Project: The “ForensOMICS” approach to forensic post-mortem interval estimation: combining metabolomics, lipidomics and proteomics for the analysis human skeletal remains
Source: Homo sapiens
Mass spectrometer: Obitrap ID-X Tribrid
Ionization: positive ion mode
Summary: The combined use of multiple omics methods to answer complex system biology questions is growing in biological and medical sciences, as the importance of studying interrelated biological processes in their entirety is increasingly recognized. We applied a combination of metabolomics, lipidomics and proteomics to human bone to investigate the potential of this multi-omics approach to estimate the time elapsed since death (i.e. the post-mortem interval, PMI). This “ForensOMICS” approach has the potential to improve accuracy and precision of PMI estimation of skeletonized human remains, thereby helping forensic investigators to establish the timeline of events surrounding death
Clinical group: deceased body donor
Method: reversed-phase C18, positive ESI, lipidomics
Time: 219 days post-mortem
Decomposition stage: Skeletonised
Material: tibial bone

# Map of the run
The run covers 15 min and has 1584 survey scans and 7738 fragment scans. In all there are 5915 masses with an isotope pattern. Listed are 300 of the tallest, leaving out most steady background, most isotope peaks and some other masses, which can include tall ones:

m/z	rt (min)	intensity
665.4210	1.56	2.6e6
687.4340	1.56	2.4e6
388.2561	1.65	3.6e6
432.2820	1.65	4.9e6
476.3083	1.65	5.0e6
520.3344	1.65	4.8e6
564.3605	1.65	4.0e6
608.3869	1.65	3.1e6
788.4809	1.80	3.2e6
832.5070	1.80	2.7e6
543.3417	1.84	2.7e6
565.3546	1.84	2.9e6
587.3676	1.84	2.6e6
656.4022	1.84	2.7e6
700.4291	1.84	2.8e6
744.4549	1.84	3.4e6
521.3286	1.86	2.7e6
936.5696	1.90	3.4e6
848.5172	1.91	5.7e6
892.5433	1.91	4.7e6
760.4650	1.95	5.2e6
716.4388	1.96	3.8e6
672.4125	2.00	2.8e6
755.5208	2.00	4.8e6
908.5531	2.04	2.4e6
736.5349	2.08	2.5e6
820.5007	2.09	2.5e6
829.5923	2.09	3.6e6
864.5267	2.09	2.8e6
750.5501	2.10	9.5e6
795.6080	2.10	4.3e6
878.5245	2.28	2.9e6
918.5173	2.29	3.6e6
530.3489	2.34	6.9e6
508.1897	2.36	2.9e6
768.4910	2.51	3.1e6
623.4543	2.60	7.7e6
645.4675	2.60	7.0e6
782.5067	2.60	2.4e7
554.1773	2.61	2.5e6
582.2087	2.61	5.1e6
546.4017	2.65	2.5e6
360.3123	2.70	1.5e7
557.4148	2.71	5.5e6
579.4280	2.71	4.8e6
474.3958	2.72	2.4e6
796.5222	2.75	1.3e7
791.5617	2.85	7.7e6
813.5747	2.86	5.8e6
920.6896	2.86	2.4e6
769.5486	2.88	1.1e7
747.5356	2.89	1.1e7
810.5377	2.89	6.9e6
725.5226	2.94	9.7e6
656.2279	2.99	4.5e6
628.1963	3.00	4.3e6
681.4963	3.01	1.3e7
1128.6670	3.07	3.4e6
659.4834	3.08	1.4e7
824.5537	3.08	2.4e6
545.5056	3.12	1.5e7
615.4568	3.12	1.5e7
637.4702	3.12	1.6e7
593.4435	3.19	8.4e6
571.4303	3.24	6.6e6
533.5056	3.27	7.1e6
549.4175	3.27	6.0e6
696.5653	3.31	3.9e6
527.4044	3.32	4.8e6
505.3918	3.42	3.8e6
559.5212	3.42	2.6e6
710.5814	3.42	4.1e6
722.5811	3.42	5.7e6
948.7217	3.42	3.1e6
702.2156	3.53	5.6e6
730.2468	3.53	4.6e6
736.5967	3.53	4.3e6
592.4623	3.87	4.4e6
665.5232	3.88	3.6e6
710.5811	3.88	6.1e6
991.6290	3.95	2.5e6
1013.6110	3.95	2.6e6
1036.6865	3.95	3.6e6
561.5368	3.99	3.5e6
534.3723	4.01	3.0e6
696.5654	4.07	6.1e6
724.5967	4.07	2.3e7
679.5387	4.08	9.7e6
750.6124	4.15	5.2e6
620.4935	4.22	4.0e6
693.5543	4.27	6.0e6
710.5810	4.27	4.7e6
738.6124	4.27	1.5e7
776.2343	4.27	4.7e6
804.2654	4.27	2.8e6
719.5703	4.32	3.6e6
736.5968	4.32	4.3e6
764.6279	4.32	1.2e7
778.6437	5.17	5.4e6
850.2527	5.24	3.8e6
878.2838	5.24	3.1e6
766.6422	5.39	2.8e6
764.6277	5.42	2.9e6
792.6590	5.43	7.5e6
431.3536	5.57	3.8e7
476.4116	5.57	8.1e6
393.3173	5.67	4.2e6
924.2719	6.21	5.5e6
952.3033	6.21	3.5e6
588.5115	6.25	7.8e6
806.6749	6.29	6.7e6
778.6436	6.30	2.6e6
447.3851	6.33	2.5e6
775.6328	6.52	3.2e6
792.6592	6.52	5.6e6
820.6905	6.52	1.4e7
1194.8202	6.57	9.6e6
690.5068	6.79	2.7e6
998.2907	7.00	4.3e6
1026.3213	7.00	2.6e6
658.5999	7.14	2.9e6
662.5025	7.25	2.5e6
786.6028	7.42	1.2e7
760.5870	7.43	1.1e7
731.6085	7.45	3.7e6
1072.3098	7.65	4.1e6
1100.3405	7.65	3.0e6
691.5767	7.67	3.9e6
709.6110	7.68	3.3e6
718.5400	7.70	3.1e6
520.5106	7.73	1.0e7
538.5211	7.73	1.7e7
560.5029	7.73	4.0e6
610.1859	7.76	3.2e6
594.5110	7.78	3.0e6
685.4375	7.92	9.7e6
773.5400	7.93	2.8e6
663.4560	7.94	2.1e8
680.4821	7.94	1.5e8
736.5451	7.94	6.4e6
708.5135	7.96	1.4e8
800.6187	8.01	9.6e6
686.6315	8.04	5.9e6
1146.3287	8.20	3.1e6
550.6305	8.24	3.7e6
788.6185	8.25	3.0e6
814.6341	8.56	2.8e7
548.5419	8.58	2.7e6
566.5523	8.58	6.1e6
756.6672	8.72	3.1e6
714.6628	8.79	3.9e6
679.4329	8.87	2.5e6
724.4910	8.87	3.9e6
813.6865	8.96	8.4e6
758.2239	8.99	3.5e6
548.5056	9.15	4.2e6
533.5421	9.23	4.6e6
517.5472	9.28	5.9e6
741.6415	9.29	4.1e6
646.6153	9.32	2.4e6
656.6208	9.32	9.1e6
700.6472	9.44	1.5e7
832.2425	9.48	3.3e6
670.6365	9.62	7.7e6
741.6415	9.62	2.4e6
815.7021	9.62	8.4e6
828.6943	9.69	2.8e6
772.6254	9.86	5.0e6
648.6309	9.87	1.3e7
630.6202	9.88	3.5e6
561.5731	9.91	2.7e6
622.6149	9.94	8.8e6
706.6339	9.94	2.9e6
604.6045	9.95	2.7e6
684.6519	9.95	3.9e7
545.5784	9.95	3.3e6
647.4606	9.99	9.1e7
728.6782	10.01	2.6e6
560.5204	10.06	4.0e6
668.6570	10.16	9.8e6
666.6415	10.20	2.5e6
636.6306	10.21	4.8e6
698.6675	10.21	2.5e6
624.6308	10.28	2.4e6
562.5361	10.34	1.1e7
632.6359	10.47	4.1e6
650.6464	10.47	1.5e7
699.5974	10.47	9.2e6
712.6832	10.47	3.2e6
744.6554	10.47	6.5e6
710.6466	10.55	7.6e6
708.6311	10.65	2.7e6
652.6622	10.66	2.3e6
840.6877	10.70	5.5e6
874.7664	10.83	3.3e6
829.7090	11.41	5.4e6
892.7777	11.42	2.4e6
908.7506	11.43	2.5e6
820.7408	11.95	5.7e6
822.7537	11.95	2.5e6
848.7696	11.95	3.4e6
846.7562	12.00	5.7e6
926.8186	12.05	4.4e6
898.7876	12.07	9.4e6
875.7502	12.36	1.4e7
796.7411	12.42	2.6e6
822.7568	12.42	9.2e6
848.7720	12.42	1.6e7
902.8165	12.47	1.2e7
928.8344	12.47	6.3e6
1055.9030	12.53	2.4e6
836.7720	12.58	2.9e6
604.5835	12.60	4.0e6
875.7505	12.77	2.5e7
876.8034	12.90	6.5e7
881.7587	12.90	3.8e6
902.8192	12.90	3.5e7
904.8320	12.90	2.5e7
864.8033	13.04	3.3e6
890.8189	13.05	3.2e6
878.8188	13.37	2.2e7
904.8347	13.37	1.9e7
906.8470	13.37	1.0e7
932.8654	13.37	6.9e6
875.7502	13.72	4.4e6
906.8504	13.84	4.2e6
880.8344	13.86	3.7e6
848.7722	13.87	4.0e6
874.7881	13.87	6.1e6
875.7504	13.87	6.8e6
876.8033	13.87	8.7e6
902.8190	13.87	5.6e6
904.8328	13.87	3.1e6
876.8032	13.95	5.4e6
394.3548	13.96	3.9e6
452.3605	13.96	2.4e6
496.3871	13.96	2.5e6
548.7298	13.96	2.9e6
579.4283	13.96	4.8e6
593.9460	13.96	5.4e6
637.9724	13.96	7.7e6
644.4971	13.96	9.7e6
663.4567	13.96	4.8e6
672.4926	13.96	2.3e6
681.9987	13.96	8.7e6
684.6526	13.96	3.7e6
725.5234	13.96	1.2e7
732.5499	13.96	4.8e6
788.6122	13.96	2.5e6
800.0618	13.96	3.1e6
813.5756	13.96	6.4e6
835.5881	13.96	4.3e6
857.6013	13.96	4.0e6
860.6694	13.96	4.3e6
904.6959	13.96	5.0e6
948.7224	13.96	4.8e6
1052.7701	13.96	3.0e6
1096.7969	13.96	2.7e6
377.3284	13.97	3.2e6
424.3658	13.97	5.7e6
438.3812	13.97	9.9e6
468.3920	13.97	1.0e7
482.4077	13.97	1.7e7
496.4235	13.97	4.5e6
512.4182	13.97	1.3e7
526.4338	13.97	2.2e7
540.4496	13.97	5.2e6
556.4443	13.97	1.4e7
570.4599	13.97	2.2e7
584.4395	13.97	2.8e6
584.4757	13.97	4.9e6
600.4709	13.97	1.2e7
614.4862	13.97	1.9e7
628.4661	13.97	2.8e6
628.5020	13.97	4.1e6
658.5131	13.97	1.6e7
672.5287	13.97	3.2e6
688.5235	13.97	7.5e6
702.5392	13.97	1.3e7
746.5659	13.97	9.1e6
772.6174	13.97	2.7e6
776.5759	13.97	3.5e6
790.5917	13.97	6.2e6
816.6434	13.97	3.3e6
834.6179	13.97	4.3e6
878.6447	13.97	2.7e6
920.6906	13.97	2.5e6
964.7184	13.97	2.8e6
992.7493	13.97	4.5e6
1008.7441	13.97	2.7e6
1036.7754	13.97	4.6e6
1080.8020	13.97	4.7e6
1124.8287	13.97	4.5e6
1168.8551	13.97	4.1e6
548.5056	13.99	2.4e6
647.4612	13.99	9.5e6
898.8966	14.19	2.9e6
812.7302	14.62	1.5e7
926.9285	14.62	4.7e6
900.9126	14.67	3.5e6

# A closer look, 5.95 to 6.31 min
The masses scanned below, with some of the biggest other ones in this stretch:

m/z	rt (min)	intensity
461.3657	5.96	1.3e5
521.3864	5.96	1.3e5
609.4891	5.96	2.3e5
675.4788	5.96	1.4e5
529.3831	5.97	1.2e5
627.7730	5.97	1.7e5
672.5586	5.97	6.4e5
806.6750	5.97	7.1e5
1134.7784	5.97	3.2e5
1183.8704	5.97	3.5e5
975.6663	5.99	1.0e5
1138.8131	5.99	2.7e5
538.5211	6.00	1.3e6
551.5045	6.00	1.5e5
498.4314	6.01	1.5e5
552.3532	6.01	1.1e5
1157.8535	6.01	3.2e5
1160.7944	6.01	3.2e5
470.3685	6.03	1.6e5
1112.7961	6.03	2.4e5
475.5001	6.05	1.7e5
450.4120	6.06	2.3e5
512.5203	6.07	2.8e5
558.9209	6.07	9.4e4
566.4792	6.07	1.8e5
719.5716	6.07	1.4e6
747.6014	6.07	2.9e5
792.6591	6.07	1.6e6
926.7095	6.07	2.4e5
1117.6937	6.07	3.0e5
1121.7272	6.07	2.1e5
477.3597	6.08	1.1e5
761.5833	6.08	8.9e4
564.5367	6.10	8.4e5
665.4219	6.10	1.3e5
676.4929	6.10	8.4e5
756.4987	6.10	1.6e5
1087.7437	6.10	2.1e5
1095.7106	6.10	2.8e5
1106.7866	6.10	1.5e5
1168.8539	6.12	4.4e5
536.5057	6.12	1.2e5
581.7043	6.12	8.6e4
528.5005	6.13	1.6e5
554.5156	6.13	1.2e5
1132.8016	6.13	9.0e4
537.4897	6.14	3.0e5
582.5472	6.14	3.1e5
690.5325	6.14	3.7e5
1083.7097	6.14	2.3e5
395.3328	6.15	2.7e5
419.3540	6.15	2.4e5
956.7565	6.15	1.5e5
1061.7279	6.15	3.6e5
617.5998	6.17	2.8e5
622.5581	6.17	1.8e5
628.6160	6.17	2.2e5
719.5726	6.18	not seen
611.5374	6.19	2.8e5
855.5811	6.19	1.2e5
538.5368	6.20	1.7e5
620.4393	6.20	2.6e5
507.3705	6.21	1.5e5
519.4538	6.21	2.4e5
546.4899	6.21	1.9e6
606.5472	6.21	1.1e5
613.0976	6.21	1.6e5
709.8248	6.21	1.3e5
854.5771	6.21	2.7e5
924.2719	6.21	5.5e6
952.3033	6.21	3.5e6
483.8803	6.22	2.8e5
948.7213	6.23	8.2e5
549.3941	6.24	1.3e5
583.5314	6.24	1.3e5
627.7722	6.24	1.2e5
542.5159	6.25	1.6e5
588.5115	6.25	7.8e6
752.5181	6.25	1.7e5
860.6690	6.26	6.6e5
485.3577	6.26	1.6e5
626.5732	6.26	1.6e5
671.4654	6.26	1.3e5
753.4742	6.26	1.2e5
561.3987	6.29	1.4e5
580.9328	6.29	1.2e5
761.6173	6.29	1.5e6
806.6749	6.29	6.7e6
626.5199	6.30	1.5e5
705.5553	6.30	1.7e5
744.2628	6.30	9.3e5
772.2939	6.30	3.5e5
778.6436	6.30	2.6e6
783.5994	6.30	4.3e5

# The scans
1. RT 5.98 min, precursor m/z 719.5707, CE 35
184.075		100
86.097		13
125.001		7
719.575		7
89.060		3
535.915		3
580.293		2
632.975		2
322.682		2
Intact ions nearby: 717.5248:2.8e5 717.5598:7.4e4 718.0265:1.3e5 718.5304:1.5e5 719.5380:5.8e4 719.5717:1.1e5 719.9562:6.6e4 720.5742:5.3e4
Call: C39H80N2O7P+; most likely C39H79N2O7P as [M+H]+. No structure assigned. (p = 0.91).
Annotated peaks: m/z 86.097 C5H12N+; m/z 184.075 C12H10NO+; m/z 719.575 C39H80N2O7P+ (precursor)

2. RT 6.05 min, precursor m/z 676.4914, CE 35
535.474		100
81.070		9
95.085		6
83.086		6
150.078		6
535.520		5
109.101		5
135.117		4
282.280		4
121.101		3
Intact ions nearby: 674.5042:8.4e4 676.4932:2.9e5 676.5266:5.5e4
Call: Level 3: PE 31:1 | C36H70NO8P | [M+H]+.
Annotated peaks: m/z 81.070 C6H9+; m/z 83.086 C6H11+; m/z 95.085 C7H11+; m/z 109.101 C8H13+; m/z 535.474 C34H63O4+

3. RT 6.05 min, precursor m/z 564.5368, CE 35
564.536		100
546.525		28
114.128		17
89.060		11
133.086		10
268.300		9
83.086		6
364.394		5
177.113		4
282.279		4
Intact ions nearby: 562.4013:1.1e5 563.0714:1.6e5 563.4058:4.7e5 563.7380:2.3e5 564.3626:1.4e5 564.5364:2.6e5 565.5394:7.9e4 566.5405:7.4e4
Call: Composition C36H70NO3+; not identified further. (p = 0.99).
Annotated peaks: m/z 83.086 C6H11+; m/z 114.128 C7H16N+; m/z 268.300 C18H38N+; m/z 282.279 C18H36NO+; m/z 364.394 C25H50N+; m/z 546.525 C36H68NO2+ loss of H2O; m/z 564.536 C36H70NO3+ (precursor)

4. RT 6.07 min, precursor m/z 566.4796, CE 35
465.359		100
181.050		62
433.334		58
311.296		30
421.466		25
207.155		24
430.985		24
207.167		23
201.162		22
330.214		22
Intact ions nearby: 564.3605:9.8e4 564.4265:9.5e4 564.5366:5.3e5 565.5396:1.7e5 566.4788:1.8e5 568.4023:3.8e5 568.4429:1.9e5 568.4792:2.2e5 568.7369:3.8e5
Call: Best ion formula, uncertain: C34H64NO5+. A better scan would help confirm this.

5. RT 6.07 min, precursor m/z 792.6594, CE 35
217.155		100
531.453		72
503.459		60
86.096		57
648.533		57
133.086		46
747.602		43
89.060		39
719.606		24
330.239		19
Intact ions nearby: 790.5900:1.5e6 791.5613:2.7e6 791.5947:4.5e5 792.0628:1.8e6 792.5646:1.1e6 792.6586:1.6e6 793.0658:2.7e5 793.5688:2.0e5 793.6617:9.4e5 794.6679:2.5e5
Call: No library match. No formula scored well. Neutral losses: C2H7N to 747.602. By mass alone: 89.060 C4H9O2+, 86.096 C5H12N+. The spectrum may be mixed.

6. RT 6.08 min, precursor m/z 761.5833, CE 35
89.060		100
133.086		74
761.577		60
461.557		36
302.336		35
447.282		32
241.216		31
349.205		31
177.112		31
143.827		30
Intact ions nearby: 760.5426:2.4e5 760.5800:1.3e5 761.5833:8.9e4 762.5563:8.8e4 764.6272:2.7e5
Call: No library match. No formula scored well. By mass alone: 89.060 C4H9O2+.

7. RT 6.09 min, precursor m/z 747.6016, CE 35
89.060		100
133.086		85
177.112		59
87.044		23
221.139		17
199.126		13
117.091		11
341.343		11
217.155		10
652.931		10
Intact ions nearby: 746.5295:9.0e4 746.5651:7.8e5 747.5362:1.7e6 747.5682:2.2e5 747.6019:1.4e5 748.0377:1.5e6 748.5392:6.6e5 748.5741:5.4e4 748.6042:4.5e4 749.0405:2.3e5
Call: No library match. No formula scored well. By mass alone: 117.091 C6H13O2+, 89.060 C4H9O2+, 87.044 C4H7O2+. The spectrum may be mixed.

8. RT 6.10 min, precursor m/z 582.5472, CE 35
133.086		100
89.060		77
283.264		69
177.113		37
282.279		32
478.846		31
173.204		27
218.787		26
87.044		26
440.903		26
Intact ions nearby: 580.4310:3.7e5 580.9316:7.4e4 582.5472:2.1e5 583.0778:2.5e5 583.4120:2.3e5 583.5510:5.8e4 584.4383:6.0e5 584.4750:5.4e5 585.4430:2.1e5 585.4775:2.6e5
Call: Best ion formula, uncertain: C36H72NO4+. (p = 0.73) The spectrum may be mixed.
Annotated peaks: m/z 87.044 C4H7O2+; m/z 282.279 C18H36NO+; m/z 283.264 C18H35O2+

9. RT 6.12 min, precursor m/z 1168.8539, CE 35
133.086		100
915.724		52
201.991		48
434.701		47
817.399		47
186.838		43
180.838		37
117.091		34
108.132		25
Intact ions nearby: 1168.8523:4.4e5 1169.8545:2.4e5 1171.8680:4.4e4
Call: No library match. No formula scored well. By mass alone: 117.091 C6H13O2+.

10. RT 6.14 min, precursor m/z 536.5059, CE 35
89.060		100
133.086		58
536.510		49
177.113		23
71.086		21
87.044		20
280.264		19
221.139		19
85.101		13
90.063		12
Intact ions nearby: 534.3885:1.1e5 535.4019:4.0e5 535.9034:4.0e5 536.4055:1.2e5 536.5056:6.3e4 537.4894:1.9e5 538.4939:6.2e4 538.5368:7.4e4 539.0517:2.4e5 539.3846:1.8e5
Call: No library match. No formula scored well. By mass alone: 89.060 C4H9O2+, 87.044 C4H7O2+, 85.101 C6H13+, 71.086 C5H11+. The spectrum may be mixed.

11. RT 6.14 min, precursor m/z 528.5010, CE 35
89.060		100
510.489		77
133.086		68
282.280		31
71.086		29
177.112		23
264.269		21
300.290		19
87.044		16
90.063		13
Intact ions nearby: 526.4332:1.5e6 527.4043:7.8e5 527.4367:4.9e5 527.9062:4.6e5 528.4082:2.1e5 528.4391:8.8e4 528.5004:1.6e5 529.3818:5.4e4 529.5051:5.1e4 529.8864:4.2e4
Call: C32H66NO4+; most likely C32H65NO4 as [M+H]+. No structure assigned. (p = 0.94) The spectrum may be mixed.
Annotated peaks: m/z 71.086 C5H11+; m/z 87.044 C4H7O2+; m/z 264.269 C18H34N+; m/z 282.280 C18H36NO+; m/z 300.290 C18H38NO2+; m/z 510.489 C32H64NO3+ loss of H2O

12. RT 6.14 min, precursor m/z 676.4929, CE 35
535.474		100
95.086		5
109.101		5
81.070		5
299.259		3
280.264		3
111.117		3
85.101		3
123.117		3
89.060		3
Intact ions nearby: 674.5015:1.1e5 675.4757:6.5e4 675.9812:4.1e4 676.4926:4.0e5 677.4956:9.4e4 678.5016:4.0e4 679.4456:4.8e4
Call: PE 31:1, C36H70NO8P, [M+H]+; phosphatidylethanolamine by its class-specific fragments.
Annotated peaks: m/z 81.070 C6H9+; m/z 95.086 C7H11+; m/z 109.101 C8H13+; m/z 535.474 C34H63O4+

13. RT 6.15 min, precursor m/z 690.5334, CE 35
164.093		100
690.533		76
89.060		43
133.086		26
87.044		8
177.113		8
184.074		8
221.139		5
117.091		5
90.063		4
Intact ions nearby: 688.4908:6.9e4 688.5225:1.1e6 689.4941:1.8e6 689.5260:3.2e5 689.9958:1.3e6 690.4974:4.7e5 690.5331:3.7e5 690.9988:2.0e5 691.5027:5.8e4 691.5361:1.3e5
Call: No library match. No formula scored well. By mass alone: 164.093 C7H10N5+, 89.060 C4H9O2+, 87.044 C4H7O2+. The spectrum may be mixed.

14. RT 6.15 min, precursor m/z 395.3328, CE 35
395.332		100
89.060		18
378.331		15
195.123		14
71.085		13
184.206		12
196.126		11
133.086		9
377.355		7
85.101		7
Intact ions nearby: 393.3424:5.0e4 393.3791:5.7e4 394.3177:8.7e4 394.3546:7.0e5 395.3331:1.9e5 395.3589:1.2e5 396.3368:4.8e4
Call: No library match. No formula scored well. By mass alone: 89.060 C4H9O2+, 85.101 C6H13+, 71.085 C5H11+.

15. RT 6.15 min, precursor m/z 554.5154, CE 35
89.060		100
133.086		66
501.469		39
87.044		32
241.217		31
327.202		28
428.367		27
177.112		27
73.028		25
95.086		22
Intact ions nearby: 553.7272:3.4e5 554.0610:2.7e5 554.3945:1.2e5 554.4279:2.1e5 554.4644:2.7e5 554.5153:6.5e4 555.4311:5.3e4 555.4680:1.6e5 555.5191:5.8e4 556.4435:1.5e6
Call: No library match. No formula scored well. By mass alone: 95.086 C7H11+, 89.060 C4H9O2+, 87.044 C4H7O2+, 73.028 C3H5O2+. The spectrum may be mixed.

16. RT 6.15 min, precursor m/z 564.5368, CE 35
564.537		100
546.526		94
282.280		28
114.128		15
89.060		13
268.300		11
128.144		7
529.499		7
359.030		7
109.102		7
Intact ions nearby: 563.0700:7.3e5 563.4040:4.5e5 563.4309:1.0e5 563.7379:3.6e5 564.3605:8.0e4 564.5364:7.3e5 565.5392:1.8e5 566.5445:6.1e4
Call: Composition C36H70NO3+; not identified further. (p = 0.99).
Annotated peaks: m/z 109.102 C8H13+; m/z 114.128 C7H16N+; m/z 128.144 C8H18N+; m/z 268.300 C18H38N+; m/z 282.280 C18H36NO+; m/z 529.499 C36H65O2+ loss of H2O + NH3; m/z 546.526 C36H68NO2+ loss of H2O; m/z 564.537 C36H70NO3+ (precursor)

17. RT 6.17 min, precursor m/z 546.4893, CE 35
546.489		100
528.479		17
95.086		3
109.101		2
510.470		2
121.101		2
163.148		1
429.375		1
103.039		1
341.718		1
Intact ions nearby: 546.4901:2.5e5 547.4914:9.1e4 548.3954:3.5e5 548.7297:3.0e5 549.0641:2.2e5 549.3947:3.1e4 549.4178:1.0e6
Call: Composition C35H64NO3+; not identified further. (p = 0.94).
Annotated peaks: m/z 95.086 C7H11+; m/z 103.039 C4H7O3+; m/z 109.101 C8H13+; m/z 121.101 C9H13+; m/z 163.148 C12H19+; m/z 429.375 C29H49O2+; m/z 528.479 C35H62NO2+ loss of H2O; m/z 546.489 C35H64NO3+ (precursor)

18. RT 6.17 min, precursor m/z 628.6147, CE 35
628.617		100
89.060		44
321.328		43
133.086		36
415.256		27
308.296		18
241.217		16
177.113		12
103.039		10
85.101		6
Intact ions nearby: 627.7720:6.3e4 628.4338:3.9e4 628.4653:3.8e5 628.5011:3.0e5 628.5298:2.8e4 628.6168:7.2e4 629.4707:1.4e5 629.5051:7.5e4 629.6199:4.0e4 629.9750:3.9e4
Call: C41H78N3O+; most likely C41H78N3O as [M]+. No structure assigned. The spectrum may be mixed.

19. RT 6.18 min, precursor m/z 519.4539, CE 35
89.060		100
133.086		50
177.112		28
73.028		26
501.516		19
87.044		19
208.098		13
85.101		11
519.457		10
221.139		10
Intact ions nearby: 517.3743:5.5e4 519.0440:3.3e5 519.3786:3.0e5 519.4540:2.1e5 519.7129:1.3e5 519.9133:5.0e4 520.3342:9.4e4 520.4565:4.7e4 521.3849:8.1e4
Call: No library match. No formula scored well. By mass alone: 89.060 C4H9O2+, 87.044 C4H7O2+, 85.101 C6H13+, 73.028 C3H5O2+. The spectrum may be mixed.

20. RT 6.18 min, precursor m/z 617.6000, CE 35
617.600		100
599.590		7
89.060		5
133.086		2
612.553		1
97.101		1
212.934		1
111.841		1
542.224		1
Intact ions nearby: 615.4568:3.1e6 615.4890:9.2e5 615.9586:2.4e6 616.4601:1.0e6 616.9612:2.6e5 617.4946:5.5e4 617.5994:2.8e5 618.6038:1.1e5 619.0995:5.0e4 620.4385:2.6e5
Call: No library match. No formula scored well. Neutral losses: H2O to 599.590. By mass alone: 97.101 C7H13+, 89.060 C4H9O2+. The spectrum may be mixed.

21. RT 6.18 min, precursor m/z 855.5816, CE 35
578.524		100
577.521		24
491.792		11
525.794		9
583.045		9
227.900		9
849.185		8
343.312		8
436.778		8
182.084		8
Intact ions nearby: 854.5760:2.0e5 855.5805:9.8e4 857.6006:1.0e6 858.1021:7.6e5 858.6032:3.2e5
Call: Best ion formula, uncertain: C43H85NO13P+. The selected precursor is its M+1 isotope peak.

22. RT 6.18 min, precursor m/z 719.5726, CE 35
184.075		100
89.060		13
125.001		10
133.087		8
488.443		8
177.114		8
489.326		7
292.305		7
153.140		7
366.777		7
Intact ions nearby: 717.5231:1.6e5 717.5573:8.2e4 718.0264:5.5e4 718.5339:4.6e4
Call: C39H80N2O7P+; most likely C39H79N2O7P as [M+H]+. No structure assigned. A better scan would help confirm this. (p = 0.81).
Annotated peaks: m/z 125.001 C2H6O4P+; m/z 184.075 C12H10NO+

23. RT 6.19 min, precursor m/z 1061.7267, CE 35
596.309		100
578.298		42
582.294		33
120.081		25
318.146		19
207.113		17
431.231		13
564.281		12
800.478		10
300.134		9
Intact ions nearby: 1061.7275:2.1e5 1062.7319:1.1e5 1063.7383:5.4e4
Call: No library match. No formula scored well. By mass alone: 120.081 C8H10N+.

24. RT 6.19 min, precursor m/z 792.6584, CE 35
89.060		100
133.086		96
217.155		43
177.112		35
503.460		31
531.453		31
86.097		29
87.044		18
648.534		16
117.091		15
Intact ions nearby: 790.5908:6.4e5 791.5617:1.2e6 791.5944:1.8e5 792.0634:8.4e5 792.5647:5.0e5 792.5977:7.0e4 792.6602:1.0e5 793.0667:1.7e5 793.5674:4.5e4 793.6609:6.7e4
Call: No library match. No formula scored well. By mass alone: 117.091 C6H13O2+, 89.060 C4H9O2+, 87.044 C4H7O2+, 86.097 C5H12N+. The spectrum may be mixed.

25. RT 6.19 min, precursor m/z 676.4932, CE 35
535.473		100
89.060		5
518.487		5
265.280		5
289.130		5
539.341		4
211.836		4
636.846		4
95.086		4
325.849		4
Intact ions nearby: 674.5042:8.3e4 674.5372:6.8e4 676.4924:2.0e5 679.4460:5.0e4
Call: PE 31:1, C36H70NO8P, [M+H]+; phosphatidylethanolamine by its class-specific fragments.
Annotated peaks: m/z 95.086 C7H11+; m/z 535.473 C34H63O4+

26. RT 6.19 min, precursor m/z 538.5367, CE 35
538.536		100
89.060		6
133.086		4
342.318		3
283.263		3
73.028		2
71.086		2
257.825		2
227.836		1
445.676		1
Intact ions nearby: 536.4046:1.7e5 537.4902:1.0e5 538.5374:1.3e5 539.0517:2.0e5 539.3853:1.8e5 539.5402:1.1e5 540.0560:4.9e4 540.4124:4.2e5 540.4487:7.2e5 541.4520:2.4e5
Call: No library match. No formula scored well. By mass alone: 89.060 C4H9O2+, 73.028 C3H5O2+, 71.086 C5H11+. The spectrum may be mixed.

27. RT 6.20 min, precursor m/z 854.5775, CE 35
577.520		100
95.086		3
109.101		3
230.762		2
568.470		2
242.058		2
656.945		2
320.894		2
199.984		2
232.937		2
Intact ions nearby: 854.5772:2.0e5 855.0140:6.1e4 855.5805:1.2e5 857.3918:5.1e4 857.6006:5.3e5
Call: [M+NH4]+ of PI 34:1, C43H81O13P (rule-based lipid annotation).
Annotated peaks: m/z 577.520 C37H69O4+

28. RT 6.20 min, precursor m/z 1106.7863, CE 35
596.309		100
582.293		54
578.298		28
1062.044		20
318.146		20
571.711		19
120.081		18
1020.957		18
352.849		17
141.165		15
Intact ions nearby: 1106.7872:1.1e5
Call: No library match. No formula scored well. By mass alone: 120.081 C8H10N+.

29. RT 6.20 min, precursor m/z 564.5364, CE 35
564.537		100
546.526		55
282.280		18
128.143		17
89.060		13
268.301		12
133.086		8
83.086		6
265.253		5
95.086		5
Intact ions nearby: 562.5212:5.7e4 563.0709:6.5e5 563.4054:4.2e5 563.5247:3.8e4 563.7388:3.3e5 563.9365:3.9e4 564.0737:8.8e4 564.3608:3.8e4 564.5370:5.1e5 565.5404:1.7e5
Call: Composition C36H70NO3+; not identified further. (p = 0.99).
Annotated peaks: m/z 83.086 C6H11+; m/z 95.086 C7H11+; m/z 128.143 C8H18N+; m/z 265.253 C18H33O+; m/z 268.301 C18H38N+; m/z 282.280 C18H36NO+; m/z 546.526 C36H68NO2+ loss of H2O; m/z 564.537 C36H70NO3+ (precursor)

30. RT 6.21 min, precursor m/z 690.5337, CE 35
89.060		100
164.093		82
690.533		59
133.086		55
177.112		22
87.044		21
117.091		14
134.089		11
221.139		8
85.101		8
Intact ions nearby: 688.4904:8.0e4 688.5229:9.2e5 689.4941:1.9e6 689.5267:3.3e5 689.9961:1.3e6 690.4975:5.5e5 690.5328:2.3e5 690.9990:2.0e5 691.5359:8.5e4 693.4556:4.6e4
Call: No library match. No formula scored well. By mass alone: 164.093 C7H10N5+, 117.091 C6H13O2+, 89.060 C4H9O2+, 87.044 C4H7O2+, 85.101 C6H13+. The spectrum may be mixed.

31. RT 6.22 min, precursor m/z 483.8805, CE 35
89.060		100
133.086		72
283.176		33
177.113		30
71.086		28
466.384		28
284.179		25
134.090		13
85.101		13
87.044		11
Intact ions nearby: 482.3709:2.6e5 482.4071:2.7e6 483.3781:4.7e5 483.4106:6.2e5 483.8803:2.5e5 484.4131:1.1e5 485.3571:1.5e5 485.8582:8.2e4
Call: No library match. No formula scored well. By mass alone: 89.060 C4H9O2+, 87.044 C4H7O2+, 85.101 C6H13+, 71.086 C5H11+. The spectrum may be mixed.

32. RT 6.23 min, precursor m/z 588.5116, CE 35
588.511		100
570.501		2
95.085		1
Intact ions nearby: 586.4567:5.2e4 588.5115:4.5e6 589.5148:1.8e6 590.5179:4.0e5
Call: Composition C36H66N3O3+; not identified further. A better scan would help confirm this. (p = 0.94).
Annotated peaks: m/z 95.085 C7H11+; m/z 570.501 C36H64N3O2+ loss of H2O; m/z 588.511 C36H66N3O3+ (precursor)
Ranked candidates for C36H62N2O3 [M+NH4]+: C=C(C)C1CCC2(C(=O)NCCCCCCN)CCC3(C)C(CCC4C5(C)CCC(O)C(C)(CO)C5CCC43C)C12, p=27%; not listed, p=73%

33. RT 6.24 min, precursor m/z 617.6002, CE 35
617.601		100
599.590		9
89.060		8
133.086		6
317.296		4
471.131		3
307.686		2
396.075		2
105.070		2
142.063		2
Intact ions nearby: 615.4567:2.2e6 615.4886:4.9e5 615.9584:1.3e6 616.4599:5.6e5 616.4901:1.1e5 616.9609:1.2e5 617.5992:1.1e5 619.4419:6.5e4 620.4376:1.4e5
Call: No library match. No formula scored well. Neutral losses: H2O to 599.590. By mass alone: 105.070 C8H9+, 89.060 C4H9O2+. The spectrum may be mixed.

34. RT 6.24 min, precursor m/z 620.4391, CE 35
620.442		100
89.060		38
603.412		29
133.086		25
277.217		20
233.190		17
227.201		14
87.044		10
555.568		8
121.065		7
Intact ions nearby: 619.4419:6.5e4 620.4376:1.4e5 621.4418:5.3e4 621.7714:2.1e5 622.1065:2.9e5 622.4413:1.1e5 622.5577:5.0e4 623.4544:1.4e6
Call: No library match. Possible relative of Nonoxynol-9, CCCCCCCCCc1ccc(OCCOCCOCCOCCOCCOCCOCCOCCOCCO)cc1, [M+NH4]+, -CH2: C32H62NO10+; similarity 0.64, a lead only. No formula scored well. Neutral losses: NH3 to 603.412. By mass alone: 121.065 C8H9O+, 89.060 C4H9O2+, 87.044 C4H7O2+.

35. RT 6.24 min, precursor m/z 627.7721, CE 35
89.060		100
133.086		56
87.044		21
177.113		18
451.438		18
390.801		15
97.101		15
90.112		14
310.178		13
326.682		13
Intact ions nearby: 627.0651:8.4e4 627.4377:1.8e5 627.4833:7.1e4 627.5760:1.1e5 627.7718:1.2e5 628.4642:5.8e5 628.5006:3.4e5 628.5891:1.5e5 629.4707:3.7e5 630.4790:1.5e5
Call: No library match. No formula scored well. By mass alone: 97.101 C7H13+, 89.060 C4H9O2+, 87.044 C4H7O2+. The spectrum may be mixed.

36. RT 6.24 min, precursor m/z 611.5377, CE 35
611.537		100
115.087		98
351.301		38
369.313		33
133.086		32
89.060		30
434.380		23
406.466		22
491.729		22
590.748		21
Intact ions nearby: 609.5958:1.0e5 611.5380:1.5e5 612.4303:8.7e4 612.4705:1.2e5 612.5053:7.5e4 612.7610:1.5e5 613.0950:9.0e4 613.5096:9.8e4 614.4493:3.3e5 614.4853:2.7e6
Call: [M+H]+ of C36H70N2O5; probably NAOrn 15:0/16:0, CCCCCCCCCCCCCCC(=O)OC(CCCCCCCC)CCCCCCC(=O)NC(CCCN)C(=O)O or a near isomer. (p = 0.86).
Annotated peaks: m/z 115.087 C5H11N2O+; m/z 351.301 C21H39N2O2+; m/z 369.313 C21H41N2O3+; m/z 611.537 C36H71N2O5+ (precursor)
Ranked candidates for C36H70N2O5 [M+H]+: NAOrn 15:0/16:0, CCCCCCCCCCCCCCC(=O)OC(CCCCCCCC)CCCCCCC(=O)NC(CCCN)C(=O)O, p=44%; 5-amino-2-(7-henicosanoyloxydecanoylamino)pentanoic acid, CCCCCCCCCCCCCCCCCCCCC(=O)OC(CCC)CCCCCC(=O)NC(CCCN)C(=O)O, p=4%; 5-amino-2-(9-decanoyloxyhenicosanoylamino)pentanoic acid, CCCCCCCCCCCCC(CCCCCCCC(=O)NC(CCCN)C(=O)O)OC(=O)CCCCCCCCC, p=4%; 5-amino-2-(9-undecanoyloxyicosanoylamino)pentanoic acid, CCCCCCCCCCCC(CCCCCCCC(=O)NC(CCCN)C(=O)O)OC(=O)CCCCCCCCCC, p=4%; not listed, p=44%

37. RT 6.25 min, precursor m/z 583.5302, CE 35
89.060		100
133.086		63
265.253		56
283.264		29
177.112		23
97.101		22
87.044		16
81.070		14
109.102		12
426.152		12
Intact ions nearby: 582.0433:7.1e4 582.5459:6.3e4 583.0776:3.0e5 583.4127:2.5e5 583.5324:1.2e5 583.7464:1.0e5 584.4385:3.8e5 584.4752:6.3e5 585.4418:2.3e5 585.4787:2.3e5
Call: C36H71O5+; most likely C36H70O5 as [M+H]+. No structure assigned. (p = 0.81) The spectrum may be mixed.
Annotated peaks: m/z 81.070 C6H9+; m/z 87.044 C4H7O2+; m/z 97.101 C7H13+; m/z 109.102 C8H13+; m/z 265.253 C18H33O+; m/z 283.264 C18H35O2+

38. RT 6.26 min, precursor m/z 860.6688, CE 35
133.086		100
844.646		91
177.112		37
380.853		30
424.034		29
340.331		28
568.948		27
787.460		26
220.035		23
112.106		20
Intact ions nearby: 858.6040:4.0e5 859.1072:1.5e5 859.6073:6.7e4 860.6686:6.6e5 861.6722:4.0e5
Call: Best ion formula, uncertain: C44H94NO14+. A better scan would help confirm this.

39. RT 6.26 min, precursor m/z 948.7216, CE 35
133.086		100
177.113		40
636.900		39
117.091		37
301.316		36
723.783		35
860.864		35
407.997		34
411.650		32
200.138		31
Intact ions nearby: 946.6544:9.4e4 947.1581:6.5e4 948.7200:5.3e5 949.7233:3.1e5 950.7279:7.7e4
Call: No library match. No formula scored well. By mass alone: 117.091 C6H13O2+.

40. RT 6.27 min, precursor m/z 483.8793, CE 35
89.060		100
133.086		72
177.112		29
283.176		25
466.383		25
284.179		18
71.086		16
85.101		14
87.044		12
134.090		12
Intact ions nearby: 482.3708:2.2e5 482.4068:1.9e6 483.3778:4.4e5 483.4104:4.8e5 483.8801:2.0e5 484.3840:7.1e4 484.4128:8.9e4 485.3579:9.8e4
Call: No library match. No formula scored well. By mass alone: 89.060 C4H9O2+, 87.044 C4H7O2+, 85.101 C6H13+, 71.086 C5H11+. The spectrum may be mixed.

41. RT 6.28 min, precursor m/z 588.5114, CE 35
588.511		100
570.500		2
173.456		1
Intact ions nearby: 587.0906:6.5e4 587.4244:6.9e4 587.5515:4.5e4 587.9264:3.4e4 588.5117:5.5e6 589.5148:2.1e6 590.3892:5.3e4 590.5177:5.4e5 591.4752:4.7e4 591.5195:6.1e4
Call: Composition C36H66N3O3+; not identified further. A better scan would help confirm this. (p = 0.94).
Annotated peaks: m/z 570.500 C36H64N3O2+ loss of H2O; m/z 588.511 C36H66N3O3+ (precursor)
Ranked candidates for C36H62N2O3 [M+NH4]+: C=C(C)C1CCC2(C(=O)NCCCCCCN)CCC3(C)C(CCC4C5(C)CCC(O)C(C)(CO)C5CCC43C)C12, p=27%; not listed, p=73%

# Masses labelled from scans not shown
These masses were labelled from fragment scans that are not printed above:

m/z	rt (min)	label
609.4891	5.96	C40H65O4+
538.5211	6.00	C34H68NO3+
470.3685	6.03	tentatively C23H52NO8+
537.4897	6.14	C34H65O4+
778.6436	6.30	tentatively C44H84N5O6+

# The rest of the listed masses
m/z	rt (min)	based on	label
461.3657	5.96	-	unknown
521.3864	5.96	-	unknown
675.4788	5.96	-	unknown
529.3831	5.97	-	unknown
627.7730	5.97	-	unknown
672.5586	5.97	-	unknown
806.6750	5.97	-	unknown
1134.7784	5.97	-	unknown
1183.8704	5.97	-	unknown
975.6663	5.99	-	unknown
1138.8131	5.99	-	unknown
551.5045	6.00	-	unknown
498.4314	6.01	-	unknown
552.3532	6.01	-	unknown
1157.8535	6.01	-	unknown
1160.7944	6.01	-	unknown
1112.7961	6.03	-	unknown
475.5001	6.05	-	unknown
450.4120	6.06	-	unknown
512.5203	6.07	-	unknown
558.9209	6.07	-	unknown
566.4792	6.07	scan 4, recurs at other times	tentatively C34H64NO5+ (perhaps background, or a peak's tail)
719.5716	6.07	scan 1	probably C39H79N2O7P [M+H]+
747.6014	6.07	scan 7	unknown
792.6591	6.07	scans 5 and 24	unknown
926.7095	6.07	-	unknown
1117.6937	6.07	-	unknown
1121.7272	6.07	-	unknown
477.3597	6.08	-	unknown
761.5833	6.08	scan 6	unknown
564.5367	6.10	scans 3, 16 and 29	C36H70NO3+
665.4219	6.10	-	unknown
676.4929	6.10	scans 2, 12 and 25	PE 31:1, C36H70NO8P [M+H]+
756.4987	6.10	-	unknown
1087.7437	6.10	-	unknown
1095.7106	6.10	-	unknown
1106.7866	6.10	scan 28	unknown
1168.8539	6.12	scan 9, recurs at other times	unknown (perhaps background, or a peak's tail)
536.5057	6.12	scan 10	unknown
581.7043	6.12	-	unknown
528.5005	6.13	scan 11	probably C32H65NO4 [M+H]+ (the spectrum may be mixed)
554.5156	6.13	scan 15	unknown
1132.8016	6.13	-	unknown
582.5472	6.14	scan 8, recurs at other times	tentatively C36H72NO4+ (the spectrum may be mixed) (perhaps background, or a peak's tail)
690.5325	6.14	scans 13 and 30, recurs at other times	unknown (perhaps background, or a peak's tail)
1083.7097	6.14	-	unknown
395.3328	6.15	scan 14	unknown
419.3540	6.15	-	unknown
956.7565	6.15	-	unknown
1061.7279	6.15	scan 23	unknown
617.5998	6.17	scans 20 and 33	unknown
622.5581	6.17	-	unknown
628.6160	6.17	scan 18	probably C41H78N3O [M]+ (the spectrum may be mixed)
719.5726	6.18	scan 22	probably C39H79N2O7P [M+H]+ (not in the survey scan, so doubtful)
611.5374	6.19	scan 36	likely NAOrn 15:0/16:0 or an isomer, C36H70N2O5 [M+H]+
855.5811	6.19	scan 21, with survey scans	probably an isotope peak of 854.5771
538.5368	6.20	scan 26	unknown
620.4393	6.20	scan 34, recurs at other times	unknown (perhaps background, or a peak's tail)
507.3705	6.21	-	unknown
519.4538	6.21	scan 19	unknown
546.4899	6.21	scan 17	C35H64NO3+
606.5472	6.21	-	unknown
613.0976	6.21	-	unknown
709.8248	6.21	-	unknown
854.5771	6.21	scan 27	PI 34:1, C43H81O13P [M+NH4]+
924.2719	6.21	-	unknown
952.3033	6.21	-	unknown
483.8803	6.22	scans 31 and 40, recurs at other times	unknown (perhaps background, or a peak's tail)
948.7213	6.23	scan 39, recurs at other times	unknown (perhaps background, or a peak's tail)
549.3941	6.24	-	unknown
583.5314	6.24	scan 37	probably C36H70O5 [M+H]+ (the spectrum may be mixed)
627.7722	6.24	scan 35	unknown
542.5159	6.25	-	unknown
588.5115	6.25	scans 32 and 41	probably C36H66N3O3+
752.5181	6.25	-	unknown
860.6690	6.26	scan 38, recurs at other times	tentatively C44H94NO14+ (perhaps background, or a peak's tail)
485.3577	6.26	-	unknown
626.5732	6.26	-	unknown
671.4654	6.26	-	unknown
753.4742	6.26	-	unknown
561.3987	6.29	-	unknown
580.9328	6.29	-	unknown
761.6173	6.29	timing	probably [M+H]+ of the molecule that gives 778.6436 (tentatively C44H80N4O6)
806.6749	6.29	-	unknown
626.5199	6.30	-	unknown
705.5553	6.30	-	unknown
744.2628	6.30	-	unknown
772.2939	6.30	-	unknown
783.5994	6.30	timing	probably [M+Na]+ of the molecule that gives 778.6436 (tentatively C44H80N4O6)

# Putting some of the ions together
- At 6.30 min, 3 masses probably come from one molecule, C44H80N4O6: 778.6436 [M+NH4]+, 761.6173 [M+H]+ and 783.5994 [M+Na]+.